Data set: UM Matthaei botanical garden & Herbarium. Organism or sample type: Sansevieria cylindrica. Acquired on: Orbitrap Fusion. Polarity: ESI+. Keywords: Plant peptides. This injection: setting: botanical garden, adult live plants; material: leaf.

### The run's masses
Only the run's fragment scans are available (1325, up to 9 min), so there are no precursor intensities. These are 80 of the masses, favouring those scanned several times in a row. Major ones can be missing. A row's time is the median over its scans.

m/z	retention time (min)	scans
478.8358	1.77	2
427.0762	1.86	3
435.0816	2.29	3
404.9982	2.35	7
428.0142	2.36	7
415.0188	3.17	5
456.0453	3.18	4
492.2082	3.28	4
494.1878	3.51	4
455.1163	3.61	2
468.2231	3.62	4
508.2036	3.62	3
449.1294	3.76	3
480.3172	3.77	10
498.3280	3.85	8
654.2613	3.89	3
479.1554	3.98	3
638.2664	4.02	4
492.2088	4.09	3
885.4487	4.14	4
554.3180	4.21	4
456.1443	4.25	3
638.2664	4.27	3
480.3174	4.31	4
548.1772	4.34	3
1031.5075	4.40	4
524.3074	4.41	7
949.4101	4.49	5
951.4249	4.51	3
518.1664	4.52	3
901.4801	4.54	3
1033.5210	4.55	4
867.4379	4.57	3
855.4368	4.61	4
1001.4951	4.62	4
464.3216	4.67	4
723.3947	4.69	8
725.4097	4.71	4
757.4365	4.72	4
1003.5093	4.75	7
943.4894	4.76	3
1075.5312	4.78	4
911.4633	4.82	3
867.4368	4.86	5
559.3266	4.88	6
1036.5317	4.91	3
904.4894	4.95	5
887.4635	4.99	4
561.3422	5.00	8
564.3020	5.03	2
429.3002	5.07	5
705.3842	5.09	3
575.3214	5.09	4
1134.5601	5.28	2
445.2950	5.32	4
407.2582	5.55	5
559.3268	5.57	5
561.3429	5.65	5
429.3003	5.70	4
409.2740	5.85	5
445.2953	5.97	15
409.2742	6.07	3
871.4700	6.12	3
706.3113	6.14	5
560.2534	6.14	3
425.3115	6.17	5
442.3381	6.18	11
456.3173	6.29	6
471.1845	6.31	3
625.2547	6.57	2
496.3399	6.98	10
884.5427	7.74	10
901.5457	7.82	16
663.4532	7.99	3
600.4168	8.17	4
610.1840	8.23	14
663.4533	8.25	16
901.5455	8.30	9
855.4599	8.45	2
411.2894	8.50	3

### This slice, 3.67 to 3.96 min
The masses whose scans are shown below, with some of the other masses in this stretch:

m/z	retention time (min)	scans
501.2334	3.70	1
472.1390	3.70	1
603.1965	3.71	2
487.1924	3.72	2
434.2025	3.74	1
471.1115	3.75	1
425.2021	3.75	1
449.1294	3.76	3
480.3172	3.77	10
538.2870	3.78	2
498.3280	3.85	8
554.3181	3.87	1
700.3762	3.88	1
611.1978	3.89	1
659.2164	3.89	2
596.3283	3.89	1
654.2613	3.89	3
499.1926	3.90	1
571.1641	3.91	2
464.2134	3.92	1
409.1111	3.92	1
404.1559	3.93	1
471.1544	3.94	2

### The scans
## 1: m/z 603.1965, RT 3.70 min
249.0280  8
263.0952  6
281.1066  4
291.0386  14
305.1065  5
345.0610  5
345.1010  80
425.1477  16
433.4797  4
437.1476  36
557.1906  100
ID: Precursor loses CH2O2 to 557.1906. Formula candidates: C32H31N2O10+, score 0.63. If right, neutral C32H30N2O10, [M+H]+. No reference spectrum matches.

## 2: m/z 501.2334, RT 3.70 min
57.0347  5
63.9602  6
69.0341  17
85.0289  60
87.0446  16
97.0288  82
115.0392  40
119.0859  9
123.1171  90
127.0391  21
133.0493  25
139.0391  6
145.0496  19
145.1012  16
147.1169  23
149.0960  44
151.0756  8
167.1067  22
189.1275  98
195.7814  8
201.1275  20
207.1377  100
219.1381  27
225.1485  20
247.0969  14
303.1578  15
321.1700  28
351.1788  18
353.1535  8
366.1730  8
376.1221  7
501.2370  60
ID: Precursor loses C6H12O6 to 321.1700. Fragments with one fitting formula: 147.1169 C11H15+, 123.1171 C9H15+, 115.0392 C5H7O3+, 97.0288 C5H5O2+, 85.0289 C4H5O2+. Formula candidates: C24H37O11+, score 0.88. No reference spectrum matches. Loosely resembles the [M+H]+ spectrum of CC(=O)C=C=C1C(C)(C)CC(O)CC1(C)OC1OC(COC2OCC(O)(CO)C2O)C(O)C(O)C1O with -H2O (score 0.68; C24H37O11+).

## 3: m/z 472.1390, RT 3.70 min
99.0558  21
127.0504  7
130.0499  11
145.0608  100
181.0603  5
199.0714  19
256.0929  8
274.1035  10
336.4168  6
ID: Fragments with one fitting formula: 145.0608 C5H9N2O3+, 130.0499 C5H8NO3+, 127.0504 C5H7N2O2+, 99.0558 C4H7N2O+. Formula candidates: C19H26N3O9S+, score 0.18. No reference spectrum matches.

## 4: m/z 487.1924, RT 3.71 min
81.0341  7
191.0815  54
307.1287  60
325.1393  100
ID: Composition C21H31N2O11+; not identified further. Confidence 0.94.

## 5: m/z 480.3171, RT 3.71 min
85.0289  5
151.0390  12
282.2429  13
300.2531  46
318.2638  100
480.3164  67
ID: Precursor loses C6H10O5 to 318.2638, C6H12O6 to 300.2531. Ion C23H46NO9+, likely [M+H]+ of C23H45NO9; structure open. Confidence 0.89.

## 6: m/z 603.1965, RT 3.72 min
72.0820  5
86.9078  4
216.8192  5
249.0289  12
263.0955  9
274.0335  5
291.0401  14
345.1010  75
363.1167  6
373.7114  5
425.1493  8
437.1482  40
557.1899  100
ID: Precursor loses CH2O2 to 557.1899. Formula candidates: C32H31N2O10+, score 0.57. If right, neutral C32H30N2O10, [M+H]+. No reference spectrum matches.

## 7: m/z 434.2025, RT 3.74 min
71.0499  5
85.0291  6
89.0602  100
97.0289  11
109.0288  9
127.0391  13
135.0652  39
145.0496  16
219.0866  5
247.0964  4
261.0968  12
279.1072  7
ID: Ion C19H32NO10+, likely [M+NH4]+ of C19H28O10; structure open. Confidence 0.98. Likely class: Organooxygen compounds.
Candidates for C19H28O10 [M+NH4]+, with the chance of each: CC(O)C(C)(O)C(=O)OCC1OC(OCCc2ccc(O)cc2)C(O)C(O)C1O (in silico) (12%); not listed (88%)

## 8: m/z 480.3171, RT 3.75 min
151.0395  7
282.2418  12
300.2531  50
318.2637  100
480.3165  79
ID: Precursor loses C6H10O5 to 318.2637, C6H12O6 to 300.2531. Ion C23H46NO9+, likely [M+H]+ of C23H45NO9; structure open. Confidence 0.89. Likely class: Fatty Acyls.

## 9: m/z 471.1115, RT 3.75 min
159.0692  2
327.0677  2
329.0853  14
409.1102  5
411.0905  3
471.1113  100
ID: Precursor loses C2H4O2 to 411.0905. Ion C18H24NaO13+, likely [M+Na]+ of C18H24O13; structure open. Confidence 0.87.
Candidates for C18H24O13 [M+Na]+, with the chance of each: CC(O)(CC(=O)O)CC(=O)OCC1OC(Oc2c(CO)occc2=O)C(O)C(O)C1O (in silico) (13%); not listed (87%)

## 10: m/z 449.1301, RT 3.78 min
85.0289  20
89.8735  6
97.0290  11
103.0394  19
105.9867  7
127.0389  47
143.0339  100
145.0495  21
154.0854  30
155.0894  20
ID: Appears at about the same time as scan 9, and together they fit one molecule, C18H24O13, as [M+Na]+ there and [M+H]+ here. So this ion is probably C18H25O13+.

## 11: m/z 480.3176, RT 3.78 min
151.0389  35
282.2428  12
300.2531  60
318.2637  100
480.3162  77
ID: Precursor loses C6H10O5 to 318.2637, C6H12O6 to 300.2531. Ion C23H46NO9+, likely [M+H]+ of C23H45NO9; structure open. Confidence 0.87. Likely class: Fatty Acyls.

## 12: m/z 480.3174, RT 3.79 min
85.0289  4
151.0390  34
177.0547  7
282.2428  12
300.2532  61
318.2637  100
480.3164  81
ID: Precursor loses C6H10O5 to 318.2637, C6H12O6 to 300.2532. Ion C23H46NO9+, likely [M+H]+ of C23H45NO9; structure open. Confidence 0.87.

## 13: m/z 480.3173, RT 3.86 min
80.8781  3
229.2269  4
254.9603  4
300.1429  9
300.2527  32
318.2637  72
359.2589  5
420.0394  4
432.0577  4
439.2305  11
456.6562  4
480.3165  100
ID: Precursor loses C6H10O5 to 318.2637, C6H12O6 to 300.2527. Ion C23H46NO9+, likely [M+H]+ of C23H45NO9; structure open. Confidence 0.82. Likely class: Fatty Acyls. A better scan would help confirm this.

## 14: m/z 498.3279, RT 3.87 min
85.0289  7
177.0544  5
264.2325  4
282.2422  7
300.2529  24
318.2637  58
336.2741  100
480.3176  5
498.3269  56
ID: Ion C23H48NO10+, likely [M+H]+ of C23H47NO10; structure open. Confidence 0.96. Likely class: Fatty Acyls.

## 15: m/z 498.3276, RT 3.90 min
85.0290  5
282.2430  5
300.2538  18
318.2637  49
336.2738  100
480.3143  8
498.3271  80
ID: Ion C23H48NO10+, likely [M+H]+ of C23H47NO10; structure open. Confidence 0.96. Likely class: Fatty Acyls.

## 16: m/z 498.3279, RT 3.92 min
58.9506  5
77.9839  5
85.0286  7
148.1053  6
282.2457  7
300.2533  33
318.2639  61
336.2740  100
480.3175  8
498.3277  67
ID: Ion C23H48NO10+, likely [M+H]+ of C23H47NO10; structure open. Confidence 0.96. Likely class: Fatty Acyls.

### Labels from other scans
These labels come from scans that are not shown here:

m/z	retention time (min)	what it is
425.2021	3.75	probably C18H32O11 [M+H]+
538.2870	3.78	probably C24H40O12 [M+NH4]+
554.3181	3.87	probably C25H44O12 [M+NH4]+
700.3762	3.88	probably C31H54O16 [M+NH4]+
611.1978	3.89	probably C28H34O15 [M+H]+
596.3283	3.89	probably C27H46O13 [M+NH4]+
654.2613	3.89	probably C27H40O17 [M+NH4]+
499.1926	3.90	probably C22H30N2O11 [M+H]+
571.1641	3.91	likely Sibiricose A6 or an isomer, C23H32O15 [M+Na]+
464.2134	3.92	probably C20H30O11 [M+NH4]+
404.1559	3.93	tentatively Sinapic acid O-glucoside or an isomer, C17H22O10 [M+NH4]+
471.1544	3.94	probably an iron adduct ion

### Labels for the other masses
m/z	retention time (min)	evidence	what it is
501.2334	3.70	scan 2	unlabelled
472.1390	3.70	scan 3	unlabelled
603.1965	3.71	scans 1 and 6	unlabelled
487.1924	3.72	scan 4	C21H31N2O11+
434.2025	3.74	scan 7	probably C19H28O10 [M+NH4]+
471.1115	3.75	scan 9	probably C18H24O13 [M+Na]+
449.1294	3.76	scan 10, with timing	probably [M+H]+ of the molecule that gives 471.1115 (C18H24O13)
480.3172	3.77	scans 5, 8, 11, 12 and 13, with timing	probably [M+H-H2O]+ of the molecule that gives 498.3280 (C23H47NO10)
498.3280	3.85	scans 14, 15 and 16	probably C23H47NO10 [M+H]+
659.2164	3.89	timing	probably [M+Na]+ of the molecule that gives 654.2613 (C27H40O17)
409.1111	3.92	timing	probably [M+Na]+ of the molecule that gives 404.1559 (tentatively Sinapic acid O-glucoside or an isomer)

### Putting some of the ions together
- At 3.75 min, 2 masses probably come from one molecule, C18H24O13: 471.1115 [M+Na]+ and 449.1294 [M+H]+.
- At 3.85 min, 2 masses probably come from one molecule, C23H47NO10: 498.3280 [M+H]+ and 480.3172 [M+H-H2O]+.
- At 3.89 min, 2 masses probably come from one molecule, C27H40O17: 654.2613 [M+NH4]+ and 659.2164 [M+Na]+.
- At 3.93 min, 2 masses probably come from one molecule, tentatively Sinapic acid O-glucoside or an isomer (C17H22O10): 404.1559 [M+NH4]+ and 409.1111 [M+Na]+.